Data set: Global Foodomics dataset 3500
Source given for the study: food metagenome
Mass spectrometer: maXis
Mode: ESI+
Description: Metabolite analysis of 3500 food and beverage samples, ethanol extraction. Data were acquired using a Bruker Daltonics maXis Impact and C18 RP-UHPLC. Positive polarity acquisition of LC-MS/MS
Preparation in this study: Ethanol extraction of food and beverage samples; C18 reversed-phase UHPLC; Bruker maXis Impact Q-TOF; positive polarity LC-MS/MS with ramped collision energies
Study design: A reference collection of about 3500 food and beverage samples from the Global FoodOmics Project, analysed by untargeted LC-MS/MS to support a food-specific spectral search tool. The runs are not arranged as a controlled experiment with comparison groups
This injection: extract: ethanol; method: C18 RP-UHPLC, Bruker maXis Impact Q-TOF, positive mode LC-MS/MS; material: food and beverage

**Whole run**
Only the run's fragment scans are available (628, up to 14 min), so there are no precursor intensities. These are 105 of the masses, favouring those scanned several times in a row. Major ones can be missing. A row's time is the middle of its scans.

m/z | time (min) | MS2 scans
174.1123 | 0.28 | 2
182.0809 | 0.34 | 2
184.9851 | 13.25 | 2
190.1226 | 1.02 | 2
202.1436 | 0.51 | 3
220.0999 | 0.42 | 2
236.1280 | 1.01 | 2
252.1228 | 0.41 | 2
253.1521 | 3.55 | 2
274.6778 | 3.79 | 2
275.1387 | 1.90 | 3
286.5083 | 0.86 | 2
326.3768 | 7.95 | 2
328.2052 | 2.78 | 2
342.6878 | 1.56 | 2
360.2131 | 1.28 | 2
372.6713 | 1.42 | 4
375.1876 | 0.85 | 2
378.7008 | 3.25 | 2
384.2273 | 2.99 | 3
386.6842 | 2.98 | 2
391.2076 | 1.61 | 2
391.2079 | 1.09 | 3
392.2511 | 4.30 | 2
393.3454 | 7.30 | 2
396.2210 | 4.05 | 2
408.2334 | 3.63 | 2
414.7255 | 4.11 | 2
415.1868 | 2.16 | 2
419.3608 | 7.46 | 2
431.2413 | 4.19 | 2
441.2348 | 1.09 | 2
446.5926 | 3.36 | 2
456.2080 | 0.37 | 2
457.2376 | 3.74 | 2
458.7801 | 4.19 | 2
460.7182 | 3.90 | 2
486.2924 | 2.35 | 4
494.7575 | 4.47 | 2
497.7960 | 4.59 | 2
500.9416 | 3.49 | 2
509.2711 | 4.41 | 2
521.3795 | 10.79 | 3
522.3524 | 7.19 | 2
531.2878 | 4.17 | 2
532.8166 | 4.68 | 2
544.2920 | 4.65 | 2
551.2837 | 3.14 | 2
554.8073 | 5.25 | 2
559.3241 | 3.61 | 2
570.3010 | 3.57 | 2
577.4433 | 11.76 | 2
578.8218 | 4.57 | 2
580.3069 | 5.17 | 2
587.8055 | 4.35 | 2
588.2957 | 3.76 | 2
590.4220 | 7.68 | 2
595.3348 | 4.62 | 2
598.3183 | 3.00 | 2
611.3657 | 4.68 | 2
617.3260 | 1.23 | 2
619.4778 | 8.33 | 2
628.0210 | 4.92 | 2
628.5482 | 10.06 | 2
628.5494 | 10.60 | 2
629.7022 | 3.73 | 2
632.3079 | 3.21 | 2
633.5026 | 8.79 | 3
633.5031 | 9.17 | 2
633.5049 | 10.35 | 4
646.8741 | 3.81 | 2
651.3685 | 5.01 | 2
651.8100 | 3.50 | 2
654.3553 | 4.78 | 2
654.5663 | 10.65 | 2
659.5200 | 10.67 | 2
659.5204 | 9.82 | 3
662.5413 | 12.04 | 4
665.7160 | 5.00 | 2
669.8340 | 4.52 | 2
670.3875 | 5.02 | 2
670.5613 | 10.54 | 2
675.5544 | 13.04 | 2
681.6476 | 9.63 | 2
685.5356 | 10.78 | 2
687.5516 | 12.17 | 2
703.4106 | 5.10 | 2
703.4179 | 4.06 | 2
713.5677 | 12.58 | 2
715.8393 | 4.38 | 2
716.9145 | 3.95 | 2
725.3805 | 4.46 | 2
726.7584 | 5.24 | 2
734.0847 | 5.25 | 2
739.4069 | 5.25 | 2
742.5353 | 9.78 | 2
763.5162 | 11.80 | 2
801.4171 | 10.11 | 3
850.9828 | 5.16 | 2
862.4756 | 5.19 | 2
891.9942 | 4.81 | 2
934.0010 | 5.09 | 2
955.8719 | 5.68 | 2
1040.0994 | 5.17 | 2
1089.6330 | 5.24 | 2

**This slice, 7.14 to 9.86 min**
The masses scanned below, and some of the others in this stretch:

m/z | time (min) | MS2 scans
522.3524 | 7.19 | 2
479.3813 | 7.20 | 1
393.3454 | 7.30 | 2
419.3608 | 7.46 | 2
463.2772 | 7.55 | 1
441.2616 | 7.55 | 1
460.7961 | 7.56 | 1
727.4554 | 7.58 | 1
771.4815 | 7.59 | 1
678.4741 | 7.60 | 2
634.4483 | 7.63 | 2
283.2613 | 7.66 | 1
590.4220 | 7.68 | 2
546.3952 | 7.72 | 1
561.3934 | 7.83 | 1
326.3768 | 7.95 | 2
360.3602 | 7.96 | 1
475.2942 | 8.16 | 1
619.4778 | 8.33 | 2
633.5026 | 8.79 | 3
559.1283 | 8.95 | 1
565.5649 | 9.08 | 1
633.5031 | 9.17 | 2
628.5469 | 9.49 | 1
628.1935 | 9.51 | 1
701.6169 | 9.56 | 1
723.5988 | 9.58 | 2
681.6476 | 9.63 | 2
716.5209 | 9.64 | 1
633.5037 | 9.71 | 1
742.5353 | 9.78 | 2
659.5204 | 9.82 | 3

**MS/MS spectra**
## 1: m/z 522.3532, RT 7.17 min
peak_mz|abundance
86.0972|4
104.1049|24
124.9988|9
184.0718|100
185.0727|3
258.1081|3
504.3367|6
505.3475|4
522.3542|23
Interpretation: LPC 18:1, C26H52NO7P, [M+H]+ (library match).
Fragment ions: m/z 124.9988 C2H6O4P+ | m/z 184.0718 C5H15NO4P+ | m/z 258.1081 C8H21NO6P+ | m/z 522.3542 C26H53NO7P+ precursor

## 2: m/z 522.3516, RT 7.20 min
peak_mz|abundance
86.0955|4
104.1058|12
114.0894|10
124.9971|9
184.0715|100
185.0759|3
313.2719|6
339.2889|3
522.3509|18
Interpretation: Best ion formula, uncertain: C24H54NNaO7P+. This ion alone may not settle the call.
Fragment ions: m/z 86.0955 C5H12N+ | m/z 104.1058 C5H14NO+ | m/z 313.2719 C19H37O3+ | m/z 522.3509 C24H54NNaO7P+ precursor

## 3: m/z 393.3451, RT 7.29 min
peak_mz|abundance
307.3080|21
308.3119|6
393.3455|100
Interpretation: Best ion formula, uncertain: C24H45N2O2+. This scan alone may not settle the call.

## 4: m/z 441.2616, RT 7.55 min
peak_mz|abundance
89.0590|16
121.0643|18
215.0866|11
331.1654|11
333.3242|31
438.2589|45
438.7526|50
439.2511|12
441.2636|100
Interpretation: By mass alone: 121.0643 C8H9O+, 89.0590 C4H9O2+.

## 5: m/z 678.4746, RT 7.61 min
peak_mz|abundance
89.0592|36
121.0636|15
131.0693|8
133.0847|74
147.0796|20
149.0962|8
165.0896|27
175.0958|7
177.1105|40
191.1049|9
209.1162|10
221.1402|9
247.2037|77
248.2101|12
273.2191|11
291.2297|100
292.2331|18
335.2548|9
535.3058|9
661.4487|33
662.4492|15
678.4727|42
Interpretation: [M+NH4]+ of C35H64O11; a weak lead is CCCCCCCCCc1ccc(OCCOCCOCCOCCOCCOCCOCCOCCOCCOCCO)cc1 or something close to it.
Ranked candidates for C35H64O11 [M+NH4]+: CCCCCCCCCc1ccc(OCCOCCOCCOCCOCCOCCOCCOCCOCCOCCO)cc1 (0.27) | CCCCCCC(C)(C)c1ccc(OCCOCCOCCOCCOCCOCCOCCOCCOCCOCCO)cc1 (0.16) | CC(C)CC(C)CC(C)c1ccc(OCCOCCOCCOCCOCCOCCOCCOCCOCCOCCO)cc1 (0.04) | other (0.53)
Fragment ions: m/z 89.0592 C4H9O2+ | m/z 121.0636 C8H9O+ | m/z 131.0693 C6H11O3+ | m/z 133.0847 C6H13O3+ | m/z 147.0796 C10H11O+ | m/z 149.0962 C10H13O+ | m/z 165.0896 C10H13O2+ | m/z 175.0958 C8H15O4+ | m/z 209.1162 C12H17O3+ | m/z 247.2037 C17H27O+ | m/z 273.2191 C19H29O+ | m/z 291.2297 C19H31O2+ | m/z 661.4487 C35H65O11+ loss of NH3 | m/z 678.4727 C35H68NO11+ precursor

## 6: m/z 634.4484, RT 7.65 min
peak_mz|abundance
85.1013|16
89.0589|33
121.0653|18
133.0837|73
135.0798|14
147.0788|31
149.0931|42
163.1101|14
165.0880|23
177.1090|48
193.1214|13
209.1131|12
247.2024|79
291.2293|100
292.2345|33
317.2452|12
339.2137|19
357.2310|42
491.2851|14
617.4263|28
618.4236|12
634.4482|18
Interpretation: Best ion formula, uncertain: C33H64NO10+. This scan alone may not settle the call. Much of the strong signal is not assigned to this ion.

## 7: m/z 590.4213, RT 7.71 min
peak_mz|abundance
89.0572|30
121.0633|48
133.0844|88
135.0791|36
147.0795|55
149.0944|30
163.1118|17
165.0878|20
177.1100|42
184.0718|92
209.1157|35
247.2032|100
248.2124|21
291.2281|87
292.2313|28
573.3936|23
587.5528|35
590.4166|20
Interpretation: Mass differences fit NH3 to 573.3936. By mass alone: 163.1118 C11H15O+.

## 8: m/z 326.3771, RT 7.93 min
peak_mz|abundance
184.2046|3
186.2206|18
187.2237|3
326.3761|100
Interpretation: [M]+ of C22H48N: Didecyl-dimethylammonium, CCCCCCCCCC[N+](C)(C)CCCCCCCCCC, or an isomer much like it. Class: Organonitrogen compounds.
Fragment ions: m/z 184.2046 C12H26N+ | m/z 186.2206 C12H28N+ | m/z 326.3761 C22H48N+ precursor

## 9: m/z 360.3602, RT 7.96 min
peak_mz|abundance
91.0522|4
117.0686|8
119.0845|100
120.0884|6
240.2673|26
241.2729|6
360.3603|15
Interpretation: [M]+ of C25H46N; a weak lead is (4-ethylphenyl)methyl-dimethyl-tetradecylazanium, CCCCCCCCCCCCCC[N+](C)(C)Cc1ccc(CC)cc1 or something close to it. Class: Benzene and substituted derivatives.
Fragment ions: m/z 117.0686 C9H9+ | m/z 119.0845 C9H11+ | m/z 240.2673 C16H34N+ | m/z 360.3603 C25H46N+ precursor

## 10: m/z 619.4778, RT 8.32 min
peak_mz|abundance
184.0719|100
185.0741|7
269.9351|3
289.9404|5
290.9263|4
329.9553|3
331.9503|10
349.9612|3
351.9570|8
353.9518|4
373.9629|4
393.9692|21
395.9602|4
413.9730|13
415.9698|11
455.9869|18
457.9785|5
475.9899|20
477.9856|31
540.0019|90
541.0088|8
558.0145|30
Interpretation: [M+H]+ of SM 28:1;O2, C33H67N2O6P (rule-based lipid annotation).
Fragment ions: m/z 184.0719 C5H15NO4P+

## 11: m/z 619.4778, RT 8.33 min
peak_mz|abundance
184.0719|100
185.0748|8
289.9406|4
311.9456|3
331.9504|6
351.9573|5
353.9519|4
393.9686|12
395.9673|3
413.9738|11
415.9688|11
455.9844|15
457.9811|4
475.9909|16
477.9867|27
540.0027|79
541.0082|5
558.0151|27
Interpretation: [M+H]+ of SM 28:1;O2, C33H67N2O6P (rule-based lipid annotation). Sum composition; the individual chains are not resolved.
Fragment ions: m/z 184.0719 C5H15NO4P+

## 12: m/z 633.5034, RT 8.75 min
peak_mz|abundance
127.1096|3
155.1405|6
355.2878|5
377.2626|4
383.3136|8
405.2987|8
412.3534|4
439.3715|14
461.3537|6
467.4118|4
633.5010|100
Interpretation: The ion is C37H70NaO6+. This scan alone may not settle the call.

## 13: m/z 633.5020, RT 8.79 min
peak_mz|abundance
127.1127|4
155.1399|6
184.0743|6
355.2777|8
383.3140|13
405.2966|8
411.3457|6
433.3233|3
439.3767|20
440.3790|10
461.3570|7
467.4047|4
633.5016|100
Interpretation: Best ion formula, uncertain: C37H70NaO6+.
Fragment ions: m/z 383.3140 C23H43O4+ | m/z 405.2966 C23H42NaO4+ | m/z 411.3457 C25H47O4+ | m/z 439.3767 C27H51O4+ | m/z 461.3570 C27H50NaO4+ | m/z 467.4047 C27H56NaO4+ | m/z 633.5016 C37H70NaO6+ precursor

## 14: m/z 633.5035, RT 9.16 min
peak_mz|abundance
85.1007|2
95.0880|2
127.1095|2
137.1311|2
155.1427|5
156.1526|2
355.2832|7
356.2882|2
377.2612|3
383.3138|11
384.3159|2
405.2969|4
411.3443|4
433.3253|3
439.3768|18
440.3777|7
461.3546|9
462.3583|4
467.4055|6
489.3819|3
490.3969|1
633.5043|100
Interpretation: Best ion formula, uncertain: C37H70NaO6+.
Fragment ions: m/z 85.1007 C6H13+ | m/z 137.1311 C10H17+ | m/z 155.1427 C10H19O+ | m/z 355.2832 C21H39O4+ | m/z 405.2969 C23H42NaO4+ | m/z 433.3253 C25H46NaO4+ | m/z 439.3768 C27H51O4+ | m/z 467.4055 C27H56NaO4+ | m/z 633.5043 C37H70NaO6+ precursor

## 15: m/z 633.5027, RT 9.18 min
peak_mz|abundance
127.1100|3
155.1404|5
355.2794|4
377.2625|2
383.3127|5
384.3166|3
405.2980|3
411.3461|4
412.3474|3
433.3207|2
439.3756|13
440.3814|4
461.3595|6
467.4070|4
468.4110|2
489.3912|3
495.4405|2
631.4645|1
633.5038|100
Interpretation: Likely formula C37H70O6 ([M+Na]+, ion C37H70NaO6+).
Fragment ions: m/z 355.2794 C19H40NaO4+ | m/z 405.2980 C23H42NaO4+ | m/z 411.3461 C25H47O4+ | m/z 461.3595 C27H50NaO4+ | m/z 489.3912 C29H54NaO4+ | m/z 495.4405 C31H59O4+ | m/z 633.5038 C37H70NaO6+ precursor

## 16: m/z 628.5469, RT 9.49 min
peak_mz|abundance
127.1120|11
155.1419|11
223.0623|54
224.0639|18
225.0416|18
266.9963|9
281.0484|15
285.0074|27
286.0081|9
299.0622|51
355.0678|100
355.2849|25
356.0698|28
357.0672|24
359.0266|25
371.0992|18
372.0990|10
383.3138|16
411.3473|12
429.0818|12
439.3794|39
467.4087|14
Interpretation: Precursor ion composition C37H74NO6+; no structure assigned.
Fragment ions: m/z 127.1120 C8H15O+ | m/z 155.1419 C10H19O+ | m/z 383.3138 C23H43O4+ | m/z 411.3473 C25H47O4+ | m/z 467.4087 C29H55O4+

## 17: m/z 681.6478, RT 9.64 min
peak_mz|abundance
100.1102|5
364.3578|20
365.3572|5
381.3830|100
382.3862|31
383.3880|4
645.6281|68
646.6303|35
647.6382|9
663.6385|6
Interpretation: [M+H]+ of C42H84N2O4; a weak lead is CCCCCCC(O)CCCCCCCCCCC(=O)NCCCCCCNC(=O)CCCCCCCCCCC(O)CCCCCC or something close to it. Class: Fatty Acyls.
Fragment ions: m/z 364.3578 C24H46NO+ | m/z 381.3830 C24H49N2O+ | m/z 645.6281 C42H81N2O2+ loss of 2 H2O | m/z 663.6385 C42H83N2O3+ loss of H2O

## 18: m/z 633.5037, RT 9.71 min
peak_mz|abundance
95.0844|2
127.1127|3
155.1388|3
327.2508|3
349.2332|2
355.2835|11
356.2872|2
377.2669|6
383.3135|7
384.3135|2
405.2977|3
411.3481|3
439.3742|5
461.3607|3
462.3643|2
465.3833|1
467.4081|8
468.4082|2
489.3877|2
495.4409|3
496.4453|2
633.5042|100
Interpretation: Best ion formula, uncertain: C37H70NaO6+.
Fragment ions: m/z 95.0844 C7H11+ | m/z 349.2332 C19H34NaO4+ | m/z 355.2835 C21H39O4+ | m/z 405.2977 C23H42NaO4+ | m/z 439.3742 C25H52NaO4+ | m/z 461.3607 C27H50NaO4+ | m/z 467.4081 C29H55O4+ | m/z 489.3877 C29H54NaO4+ | m/z 495.4409 C31H59O4+ | m/z 633.5042 C37H70NaO6+ precursor

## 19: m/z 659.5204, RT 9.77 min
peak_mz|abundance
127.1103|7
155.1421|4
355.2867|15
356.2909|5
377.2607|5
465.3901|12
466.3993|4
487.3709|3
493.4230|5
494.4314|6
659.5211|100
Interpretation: The ion is C39H72NaO6+. Class: Glycerolipids.
Fragment ions: m/z 127.1103 C8H15O+ | m/z 155.1421 C10H19O+ | m/z 659.5211 C39H72NaO6+ precursor

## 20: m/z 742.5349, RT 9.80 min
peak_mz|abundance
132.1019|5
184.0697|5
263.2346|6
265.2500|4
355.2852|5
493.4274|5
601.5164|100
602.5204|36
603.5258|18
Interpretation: The ion is C41H77NO8P+.
Fragment ions: m/z 132.1019 C6H14NO2+ | m/z 601.5164 C39H69O4+

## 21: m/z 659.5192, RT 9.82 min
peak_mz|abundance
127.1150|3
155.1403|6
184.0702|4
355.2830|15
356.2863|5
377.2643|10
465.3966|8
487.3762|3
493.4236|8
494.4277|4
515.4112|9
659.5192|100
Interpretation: Best ion formula, uncertain: C39H72NaO6+.
Fragment ions: m/z 355.2830 C21H39O4+ | m/z 377.2643 C21H38NaO4+ | m/z 487.3762 C29H52NaO4+ | m/z 493.4236 C31H57O4+ | m/z 659.5192 C39H72NaO6+ precursor

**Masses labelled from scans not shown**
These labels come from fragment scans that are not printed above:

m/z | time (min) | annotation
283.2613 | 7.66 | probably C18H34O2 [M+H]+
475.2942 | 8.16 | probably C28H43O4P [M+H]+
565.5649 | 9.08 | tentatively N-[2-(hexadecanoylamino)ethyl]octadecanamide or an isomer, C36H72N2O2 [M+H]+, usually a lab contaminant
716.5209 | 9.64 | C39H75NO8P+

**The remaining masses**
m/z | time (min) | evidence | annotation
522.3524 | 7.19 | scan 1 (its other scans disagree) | putatively LPC 18:1, C26H52NO7P [M+H]+
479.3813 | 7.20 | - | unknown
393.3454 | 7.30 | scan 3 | tentatively C24H45N2O2+
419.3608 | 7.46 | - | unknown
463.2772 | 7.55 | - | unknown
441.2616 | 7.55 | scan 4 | unknown
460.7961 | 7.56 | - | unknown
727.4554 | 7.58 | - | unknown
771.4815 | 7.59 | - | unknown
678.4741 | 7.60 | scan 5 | tentatively CCCCCCCCCc1ccc(OCCOCCOCCOCCOCCOCCOCCOCCOCCOCCO)cc1 or an isomer, C35H64O11 [M+NH4]+, usually a lab contaminant
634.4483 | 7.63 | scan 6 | tentatively C33H64NO10+ (the spectrum may be mixed)
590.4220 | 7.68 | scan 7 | unknown
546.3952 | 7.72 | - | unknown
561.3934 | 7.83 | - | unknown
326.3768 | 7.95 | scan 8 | Didecyl-dimethylammonium or an isomer, C22H48N [M]+, usually a lab contaminant
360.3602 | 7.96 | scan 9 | tentatively (4-ethylphenyl)methyl-dimethyl-tetradecylazanium or an isomer, C25H46N [M]+, usually a lab contaminant
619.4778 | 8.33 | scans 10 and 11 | SM 28:1;O2, C33H67N2O6P [M+H]+
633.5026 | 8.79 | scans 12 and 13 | probably C37H70NaO6+
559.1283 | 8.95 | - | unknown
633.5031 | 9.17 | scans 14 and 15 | probably C37H70O6 [M+Na]+
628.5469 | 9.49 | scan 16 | C37H74NO6+
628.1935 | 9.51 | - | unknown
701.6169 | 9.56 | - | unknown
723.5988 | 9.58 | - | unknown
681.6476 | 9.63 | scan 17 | tentatively CCCCCCC(O)CCCCCCCCCCC(=O)NCCCCCCNC(=O)CCCCCCCCCCC(O)CCCCCC or an isomer, C42H84N2O4 [M+H]+, usually a lab contaminant
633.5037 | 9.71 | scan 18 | tentatively C37H70NaO6+
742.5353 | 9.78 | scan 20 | C41H77NO8P+
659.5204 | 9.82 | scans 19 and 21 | C39H72NaO6+